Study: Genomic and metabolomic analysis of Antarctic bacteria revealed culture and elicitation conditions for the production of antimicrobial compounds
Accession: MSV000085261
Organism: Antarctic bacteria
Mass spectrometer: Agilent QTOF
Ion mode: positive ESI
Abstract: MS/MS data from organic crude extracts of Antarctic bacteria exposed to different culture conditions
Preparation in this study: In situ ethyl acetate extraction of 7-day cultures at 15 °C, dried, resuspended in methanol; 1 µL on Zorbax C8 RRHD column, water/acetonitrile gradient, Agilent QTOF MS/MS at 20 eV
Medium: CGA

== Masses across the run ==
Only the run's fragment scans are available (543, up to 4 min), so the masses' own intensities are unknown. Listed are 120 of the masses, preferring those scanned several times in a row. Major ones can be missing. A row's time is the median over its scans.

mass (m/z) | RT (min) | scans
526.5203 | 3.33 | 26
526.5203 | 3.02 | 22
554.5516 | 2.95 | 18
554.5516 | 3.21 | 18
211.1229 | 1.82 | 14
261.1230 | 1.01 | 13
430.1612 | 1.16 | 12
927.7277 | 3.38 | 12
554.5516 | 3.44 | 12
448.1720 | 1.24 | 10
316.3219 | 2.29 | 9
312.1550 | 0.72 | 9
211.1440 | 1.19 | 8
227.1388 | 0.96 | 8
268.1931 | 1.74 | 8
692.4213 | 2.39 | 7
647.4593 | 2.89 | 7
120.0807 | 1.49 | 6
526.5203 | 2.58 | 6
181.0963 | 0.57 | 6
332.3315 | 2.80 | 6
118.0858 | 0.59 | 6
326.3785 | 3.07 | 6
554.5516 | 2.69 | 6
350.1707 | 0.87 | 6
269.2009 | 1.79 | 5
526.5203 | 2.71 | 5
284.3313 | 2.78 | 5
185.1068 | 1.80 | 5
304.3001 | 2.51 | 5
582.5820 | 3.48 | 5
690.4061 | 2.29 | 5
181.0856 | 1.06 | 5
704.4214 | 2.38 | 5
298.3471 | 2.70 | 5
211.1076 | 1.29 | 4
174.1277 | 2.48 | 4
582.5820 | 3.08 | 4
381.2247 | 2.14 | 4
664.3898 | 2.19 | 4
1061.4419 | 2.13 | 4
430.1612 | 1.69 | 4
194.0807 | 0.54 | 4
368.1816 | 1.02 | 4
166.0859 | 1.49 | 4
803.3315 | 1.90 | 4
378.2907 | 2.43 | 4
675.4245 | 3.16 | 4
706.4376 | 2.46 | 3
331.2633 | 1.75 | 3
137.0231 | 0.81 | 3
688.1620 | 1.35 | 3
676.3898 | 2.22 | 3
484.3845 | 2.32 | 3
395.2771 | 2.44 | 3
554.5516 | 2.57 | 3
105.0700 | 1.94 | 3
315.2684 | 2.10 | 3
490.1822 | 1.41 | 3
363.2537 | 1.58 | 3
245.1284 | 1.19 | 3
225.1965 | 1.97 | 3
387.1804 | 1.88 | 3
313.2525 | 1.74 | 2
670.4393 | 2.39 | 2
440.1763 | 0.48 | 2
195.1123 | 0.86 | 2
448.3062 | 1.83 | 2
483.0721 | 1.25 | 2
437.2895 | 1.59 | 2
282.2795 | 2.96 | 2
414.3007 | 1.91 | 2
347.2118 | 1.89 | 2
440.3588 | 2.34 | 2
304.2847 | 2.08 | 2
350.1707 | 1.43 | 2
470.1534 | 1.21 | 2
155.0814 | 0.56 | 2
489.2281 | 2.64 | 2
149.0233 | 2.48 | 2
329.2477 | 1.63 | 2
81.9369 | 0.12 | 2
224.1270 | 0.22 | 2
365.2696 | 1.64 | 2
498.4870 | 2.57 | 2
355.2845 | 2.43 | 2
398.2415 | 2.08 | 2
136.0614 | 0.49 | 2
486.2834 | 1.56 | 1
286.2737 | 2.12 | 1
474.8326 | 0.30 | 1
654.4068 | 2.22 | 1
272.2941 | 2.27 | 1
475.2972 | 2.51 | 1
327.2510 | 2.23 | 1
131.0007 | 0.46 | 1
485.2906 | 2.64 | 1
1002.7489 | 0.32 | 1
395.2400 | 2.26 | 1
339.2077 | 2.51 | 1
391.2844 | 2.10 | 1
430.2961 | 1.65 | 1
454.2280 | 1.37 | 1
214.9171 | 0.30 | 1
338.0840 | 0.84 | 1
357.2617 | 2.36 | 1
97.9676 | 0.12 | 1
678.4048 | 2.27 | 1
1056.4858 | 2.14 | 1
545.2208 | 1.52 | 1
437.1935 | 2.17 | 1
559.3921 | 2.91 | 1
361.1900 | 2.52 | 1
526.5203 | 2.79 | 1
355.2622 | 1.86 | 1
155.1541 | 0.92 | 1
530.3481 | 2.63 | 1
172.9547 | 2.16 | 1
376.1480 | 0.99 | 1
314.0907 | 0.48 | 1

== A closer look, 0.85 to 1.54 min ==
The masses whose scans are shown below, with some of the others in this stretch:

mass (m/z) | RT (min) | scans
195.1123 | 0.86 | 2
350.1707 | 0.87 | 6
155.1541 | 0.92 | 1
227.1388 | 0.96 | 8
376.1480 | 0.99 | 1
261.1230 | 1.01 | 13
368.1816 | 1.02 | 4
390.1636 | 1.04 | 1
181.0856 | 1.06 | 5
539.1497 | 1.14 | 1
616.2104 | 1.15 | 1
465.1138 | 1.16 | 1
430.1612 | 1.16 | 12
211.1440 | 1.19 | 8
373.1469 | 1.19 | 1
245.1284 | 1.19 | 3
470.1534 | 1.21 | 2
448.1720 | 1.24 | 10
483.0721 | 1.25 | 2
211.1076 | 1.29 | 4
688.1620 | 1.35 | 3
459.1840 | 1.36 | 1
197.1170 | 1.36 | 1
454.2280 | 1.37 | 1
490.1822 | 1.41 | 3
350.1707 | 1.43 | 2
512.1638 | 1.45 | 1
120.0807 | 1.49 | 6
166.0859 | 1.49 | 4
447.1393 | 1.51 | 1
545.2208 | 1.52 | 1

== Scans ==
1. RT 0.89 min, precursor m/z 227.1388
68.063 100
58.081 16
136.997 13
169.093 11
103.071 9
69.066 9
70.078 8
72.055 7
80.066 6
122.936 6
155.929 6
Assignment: Best ion formula, uncertain: C11H19N2O3+. A better scan would help confirm this.

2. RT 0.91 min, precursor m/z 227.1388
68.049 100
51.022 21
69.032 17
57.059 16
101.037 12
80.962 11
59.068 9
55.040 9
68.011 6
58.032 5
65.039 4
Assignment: C11H19N2O3+; most likely C11H18N2O3 as [M+H]+. No structure assigned. A better scan would help confirm this.
Assigned peaks:
101.037 C8H5+
69.032 C4H5O+ (loss of C7H14N2O2)
68.049 C4H6N+ (loss of C7H13NO3)
65.039 C5H5+ (loss of C6H14N2O3)
51.022 C4H3+ (loss of C7H16N2O3)

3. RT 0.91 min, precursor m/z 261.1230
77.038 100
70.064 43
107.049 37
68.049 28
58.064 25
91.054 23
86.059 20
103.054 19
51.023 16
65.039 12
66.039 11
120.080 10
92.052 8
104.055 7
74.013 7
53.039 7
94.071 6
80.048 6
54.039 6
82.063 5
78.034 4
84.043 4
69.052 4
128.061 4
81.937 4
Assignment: [M+H]+ of C14H16N2O3; a weak lead is cyclo(tyrosyl-prolyl), O=C1NC(Cc2ccc(O)cc2)C(=O)N2CCCC12 or something close to it.
Assigned peaks:
120.080 C8H10N+ (loss of C6H7NO3)
107.049 C7H7O+ (loss of C7H10N2O2)
103.054 C8H7+ (loss of C6H10N2O3)
91.054 C7H7+ (loss of C7H10N2O3)
86.059 C4H8NO+ (loss of C10H9NO2)
84.043 C4H6NO+ (loss of C10H11NO2)
80.048 C5H6N+ (loss of C9H11NO3)
78.034 C5H4N+ (loss of C9H13NO3)
77.038 C6H5+ (loss of C8H12N2O3)
70.064 C4H8N+ (loss of C10H9NO3)
68.049 C4H6N+ (loss of C10H11NO3)
65.039 C5H5+ (loss of C9H12N2O3)
58.064 C3H8N+
53.039 C4H5+
51.023 C4H3+

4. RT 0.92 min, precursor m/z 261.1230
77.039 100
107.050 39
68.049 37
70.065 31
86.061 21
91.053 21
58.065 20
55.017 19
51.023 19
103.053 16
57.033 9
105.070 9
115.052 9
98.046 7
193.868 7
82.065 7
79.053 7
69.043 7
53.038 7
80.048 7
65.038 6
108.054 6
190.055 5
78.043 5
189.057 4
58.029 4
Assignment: [M+H]+ of C14H16N2O3; a weak lead is cyclo(tyrosyl-prolyl), O=C1NC(Cc2ccc(O)cc2)C(=O)N2CCCC12 or something close to it. Class: Carboxylic acids and derivatives.
Assigned peaks:
107.050 C7H7O+ (loss of C7H10N2O2)
105.070 C8H9+ (loss of C6H8N2O3)
103.053 C8H7+ (loss of C6H10N2O3)
91.053 C7H7+ (loss of C7H10N2O3)
86.061 C4H8NO+ (loss of C10H9NO2)
82.065 C5H8N+ (loss of C9H9NO3)
79.053 C6H7+ (loss of C8H10N2O3)
77.039 C6H5+ (loss of C8H12N2O3)
70.065 C4H8N+ (loss of C10H9NO3)
69.043 C3H5N2+ (loss of C11H12O3)
68.049 C4H6N+ (loss of C10H11NO3)
65.038 C5H5+ (loss of C9H12N2O3)
58.065 C3H8N+
58.029 C2H4NO+
57.033 C3H5O+
55.017 C3H3O+
53.038 C4H5+
51.023 C4H3+

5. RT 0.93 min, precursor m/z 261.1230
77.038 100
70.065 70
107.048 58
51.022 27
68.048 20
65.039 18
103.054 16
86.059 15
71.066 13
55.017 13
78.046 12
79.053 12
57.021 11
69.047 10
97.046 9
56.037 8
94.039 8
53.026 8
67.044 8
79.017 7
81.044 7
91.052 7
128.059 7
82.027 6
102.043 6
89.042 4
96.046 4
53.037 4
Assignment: [M+H]+ of C14H16N2O3; a weak lead is cyclo(tyrosyl-prolyl), O=C1NC(Cc2ccc(O)cc2)C(=O)N2CCCC12 or something close to it. Class: Carboxylic acids and derivatives.
Assigned peaks:
107.048 C7H7O+ (loss of C7H10N2O2)
103.054 C8H7+ (loss of C6H10N2O3)
86.059 C4H8NO+ (loss of C10H9NO2)
82.027 C4H4NO+ (loss of C10H13NO2)
81.044 C4H5N2+ (loss of C10H12O3)
79.053 C6H7+ (loss of C8H10N2O3)
79.017 C5H3O+ (loss of C9H14N2O2)
77.038 C6H5+ (loss of C8H12N2O3)
70.065 C4H8N+ (loss of C10H9NO3)
68.048 C4H6N+ (loss of C10H11NO3)
65.039 C5H5+ (loss of C9H12N2O3)
55.017 C3H3O+
53.037 C4H5+
51.022 C4H3+

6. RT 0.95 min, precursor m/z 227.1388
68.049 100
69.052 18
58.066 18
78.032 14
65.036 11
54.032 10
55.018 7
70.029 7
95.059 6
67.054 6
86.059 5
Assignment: C11H19N2O3+; most likely C11H18N2O3 as [M+H]+. No structure assigned. Class: Carboxylic acids and derivatives.
Possible structures for C11H18N2O3 [M+H]+ (probability):
0.08 cyclo(L-Leu-L-4-Hyp), CC(C)CC1NC(=O)C2CC(O)CN2C1=O
0.04 CC(C)CC1NC(=O)C2C(O)CCN2C1=O
0.88 other
Assigned peaks:
95.059 C5H7N2+ (loss of C6H12O3)
86.059 C4H8NO+ (loss of C7H11NO2)
70.029 C3H4NO+ (loss of C8H15NO2)
68.049 C4H6N+ (loss of C7H13NO3)
67.054 C5H7+ (loss of C6H12N2O3)
58.066 C3H8N+ (loss of C8H11NO3)
55.018 C3H3O+ (loss of C8H16N2O2)
54.032 C3H4N+ (loss of C8H15NO3)

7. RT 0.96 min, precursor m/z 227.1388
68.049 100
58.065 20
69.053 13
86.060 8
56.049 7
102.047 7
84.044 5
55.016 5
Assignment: [M+H]+ of C11H18N2O3; a weak lead is cyclo(L-Leu-L-4-Hyp), CC(C)CC1NC(=O)C2CC(O)CN2C1=O or something close to it. Class: Carboxylic acids and derivatives.
Possible structures for C11H18N2O3 [M+H]+ (probability):
0.22 cyclo(L-Leu-L-4-Hyp), CC(C)CC1NC(=O)C2CC(O)CN2C1=O
0.06 CC(C)CC1NC(=O)C2C(O)CCN2C1=O
0.04 CCC(C)C1NC(=O)C2CC(O)CN2C1=O
0.04 CCC(C)C1NC(=O)C2C(O)CCN2C1=O
0.64 other
Assigned peaks:
86.060 C4H8NO+ (loss of C7H11NO2)
84.044 C4H6NO+ (loss of C7H13NO2)
68.049 C4H6N+ (loss of C7H13NO3)
58.065 C3H8N+ (loss of C8H11NO3)
56.049 C3H6N+ (loss of C8H13NO3)

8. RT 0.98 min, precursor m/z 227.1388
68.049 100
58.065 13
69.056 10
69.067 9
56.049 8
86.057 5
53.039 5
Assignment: C11H19N2O3+; most likely C11H18N2O3 as [M+H]+. No structure assigned.
Possible structures for C11H18N2O3 [M+H]+ (probability):
0.10 CC(C)CC1NC(=O)C2C(O)CCN2C1=O
0.09 cyclo(L-Leu-L-4-Hyp), CC(C)CC1NC(=O)C2CC(O)CN2C1=O
0.06 CCC(C)C1NC(=O)C2C(O)CCN2C1=O
0.04 CCC(C)C1NC(=O)C2CC(O)CN2C1=O
0.71 other
Assigned peaks:
68.049 C4H6N+ (loss of C7H13NO3)
58.065 C3H8N+ (loss of C8H11NO3)
56.049 C3H6N+ (loss of C8H13NO3)
53.039 C4H5+ (loss of C7H14N2O3)

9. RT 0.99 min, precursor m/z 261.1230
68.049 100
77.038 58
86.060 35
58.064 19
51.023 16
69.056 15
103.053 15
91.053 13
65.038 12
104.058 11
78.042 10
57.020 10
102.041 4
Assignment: C14H17N2O3+; most likely C14H16N2O3 as [M+H]+. No structure assigned. Class: Carboxylic acids and derivatives.
Possible structures for C14H16N2O3 [M+H]+ (probability):
0.34 cyclo(Phe-4-Hyp), O=C1C(Cc2ccccc2)N=C(O)C2CC(O)CN12
0.07 cyclo(-L-Phe-D-6-Hyp), O=C1C(Cc2ccccc2)N=C(O)C2(O)CCCN12
0.06 CC12CCC(=O)N1C(Cc1ccccc1)C(=O)N2O
0.05 O=C1NC(Cc2ccccc2)C(=O)N2CCC(O)C12
0.48 other
Assigned peaks:
103.053 C8H7+ (loss of C6H10N2O3)
91.053 C7H7+ (loss of C7H10N2O3)
86.060 C4H8NO+ (loss of C10H9NO2)
77.038 C6H5+ (loss of C8H12N2O3)
68.049 C4H6N+ (loss of C10H11NO3)
65.038 C5H5+ (loss of C9H12N2O3)
58.064 C3H8N+
51.023 C4H3+

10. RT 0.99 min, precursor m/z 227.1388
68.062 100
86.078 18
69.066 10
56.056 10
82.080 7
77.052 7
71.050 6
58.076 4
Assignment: C11H19N2O3+; most likely C11H18N2O3 as [M+H]+. No structure assigned. A better scan would help confirm this.
Assigned peaks:
71.050 C4H7O+ (loss of C7H12N2O2)

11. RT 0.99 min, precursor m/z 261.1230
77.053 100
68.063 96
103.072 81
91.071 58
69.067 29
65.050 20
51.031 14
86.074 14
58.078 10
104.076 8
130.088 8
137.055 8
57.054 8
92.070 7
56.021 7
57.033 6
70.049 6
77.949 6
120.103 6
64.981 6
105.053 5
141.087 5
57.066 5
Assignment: Composition C14H17N2O3+; not identified further. A better scan would help confirm this. Much of the strong signal is not assigned to this ion.

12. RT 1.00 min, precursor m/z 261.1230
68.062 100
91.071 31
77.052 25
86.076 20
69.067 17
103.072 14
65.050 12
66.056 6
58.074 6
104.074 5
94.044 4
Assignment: Composition C14H17N2O3+; not identified further. A better scan would help confirm this.

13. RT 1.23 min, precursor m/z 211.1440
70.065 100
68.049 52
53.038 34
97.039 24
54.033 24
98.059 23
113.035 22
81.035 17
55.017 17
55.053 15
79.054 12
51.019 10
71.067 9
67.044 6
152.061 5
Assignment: C11H19N2O2+; most likely C11H18N2O2 as [M+H]+. No structure assigned. Class: Carboxylic acids and derivatives.
Assigned peaks:
113.035 C4H5N2O2+ (loss of C7H14)
98.059 C5H8NO+ (loss of C6H11NO)
97.039 C4H5N2O+ (loss of C7H14O)
81.035 C5H5O+ (loss of C6H14N2O)
79.054 C6H7+ (loss of C5H12N2O2)
70.065 C4H8N+ (loss of C7H11NO2)
68.049 C4H6N+ (loss of C7H13NO2)
55.053 C4H7+ (loss of C7H12N2O2)
55.017 C3H3O+ (loss of C8H16N2O)
54.033 C3H4N+ (loss of C8H15NO2)
53.038 C4H5+ (loss of C7H14N2O2)

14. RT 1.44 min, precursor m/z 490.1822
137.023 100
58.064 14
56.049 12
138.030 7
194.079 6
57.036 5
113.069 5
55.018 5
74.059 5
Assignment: By mass alone: 58.064 C3H8N+, 56.049 C3H6N+.

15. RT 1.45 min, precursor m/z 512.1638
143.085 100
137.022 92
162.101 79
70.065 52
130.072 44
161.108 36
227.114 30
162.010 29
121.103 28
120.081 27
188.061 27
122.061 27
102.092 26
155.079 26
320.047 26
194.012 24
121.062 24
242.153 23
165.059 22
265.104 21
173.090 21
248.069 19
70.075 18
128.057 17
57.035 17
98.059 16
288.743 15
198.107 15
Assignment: Neutral losses: C12H20O10 to 188.061. By mass alone: 143.085 C11H11+, 70.065 C4H8N+. Often a marker: 70.065 (proline immonium); isomers are possible.

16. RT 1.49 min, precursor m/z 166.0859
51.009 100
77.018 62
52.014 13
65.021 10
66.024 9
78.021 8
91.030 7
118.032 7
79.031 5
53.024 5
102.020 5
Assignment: C9H12NO2+; most likely C9H11NO2 as [M+H]+. No structure assigned.
Possible structures for C9H11NO2 [M+H]+ (probability):
0.17 4-(Dimethylamino)benzoic acid, CN(C)c1ccc(C(=O)O)cc1
0.11 Phenylalanine, NC(Cc1ccccc1)C(=O)O
0.03 Methyl 2-(methylamino)benzoate, CNc1ccccc1C(=O)OC
0.69 other

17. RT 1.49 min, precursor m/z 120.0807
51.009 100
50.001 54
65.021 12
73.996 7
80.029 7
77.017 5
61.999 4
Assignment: Composition C8H10N+; not identified further.
Assigned peaks:
50.001 C3N+ (loss of C5H10)

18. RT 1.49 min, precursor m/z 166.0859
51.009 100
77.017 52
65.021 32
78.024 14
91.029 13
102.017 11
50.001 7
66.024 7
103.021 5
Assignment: C9H12NO2+; most likely C9H11NO2 as [M+H]+. No structure assigned. Much of the strong signal is not assigned to this ion.

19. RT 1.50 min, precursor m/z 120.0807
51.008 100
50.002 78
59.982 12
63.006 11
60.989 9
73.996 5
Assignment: Best ion formula, uncertain: C8H10N+. A better scan would help confirm this. Much of the strong signal is not assigned to this ion.

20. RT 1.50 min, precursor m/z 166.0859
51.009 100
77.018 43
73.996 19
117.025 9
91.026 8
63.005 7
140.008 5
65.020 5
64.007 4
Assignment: C9H12NO2+; most likely C9H11NO2 as [M+H]+. No structure assigned.
Possible structures for C9H11NO2 [M+H]+ (probability):
0.17 4-(Dimethylamino)benzoic acid, CN(C)c1ccc(C(=O)O)cc1
0.11 Phenylalanine, NC(Cc1ccccc1)C(=O)O
0.03 Methyl 2-(methylamino)benzoate, CNc1ccccc1C(=O)OC
0.69 other

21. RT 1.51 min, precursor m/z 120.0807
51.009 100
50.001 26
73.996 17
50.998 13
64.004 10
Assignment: Composition C8H10N+; not identified further.
Assigned peaks:
50.001 C3N+ (loss of C5H10)

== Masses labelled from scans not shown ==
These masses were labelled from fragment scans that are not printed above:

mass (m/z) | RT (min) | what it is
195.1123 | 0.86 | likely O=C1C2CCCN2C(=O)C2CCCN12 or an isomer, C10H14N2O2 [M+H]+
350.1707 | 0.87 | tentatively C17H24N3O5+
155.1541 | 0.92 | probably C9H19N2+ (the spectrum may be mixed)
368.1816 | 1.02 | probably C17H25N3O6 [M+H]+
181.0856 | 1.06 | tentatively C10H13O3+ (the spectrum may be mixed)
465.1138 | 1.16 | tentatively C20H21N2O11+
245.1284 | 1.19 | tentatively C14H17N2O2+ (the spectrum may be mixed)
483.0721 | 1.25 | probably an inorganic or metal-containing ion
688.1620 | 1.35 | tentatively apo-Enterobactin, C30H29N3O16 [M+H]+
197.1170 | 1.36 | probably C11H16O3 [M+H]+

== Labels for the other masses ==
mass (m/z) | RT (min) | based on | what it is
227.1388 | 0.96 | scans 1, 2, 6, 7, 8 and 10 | tentatively cyclo(L-Leu-L-4-Hyp) or an isomer, C11H18N2O3 [M+H]+
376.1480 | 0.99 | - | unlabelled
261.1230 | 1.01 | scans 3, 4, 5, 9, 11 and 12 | tentatively cyclo(tyrosyl-prolyl) or an isomer, C14H16N2O3 [M+H]+
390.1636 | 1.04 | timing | probably [M+Na]+ of the molecule that gives 368.1816 (C17H25N3O6)
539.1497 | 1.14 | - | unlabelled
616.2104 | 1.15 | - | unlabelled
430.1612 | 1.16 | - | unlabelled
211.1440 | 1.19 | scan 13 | probably C11H18N2O2 [M+H]+
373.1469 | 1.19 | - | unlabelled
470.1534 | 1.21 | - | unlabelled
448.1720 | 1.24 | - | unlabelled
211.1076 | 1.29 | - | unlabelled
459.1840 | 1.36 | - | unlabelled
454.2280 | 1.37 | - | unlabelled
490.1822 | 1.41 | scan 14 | unlabelled
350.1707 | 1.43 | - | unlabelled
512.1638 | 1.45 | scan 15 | unlabelled
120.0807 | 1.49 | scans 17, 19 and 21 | C8H10N+
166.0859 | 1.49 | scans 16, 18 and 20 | probably C9H11NO2 [M+H]+
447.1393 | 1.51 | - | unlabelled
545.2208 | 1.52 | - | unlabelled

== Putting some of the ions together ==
- At 1.02 min, 2 masses probably come from one molecule, C17H25N3O6: 368.1816 [M+H]+ and 390.1636 [M+Na]+.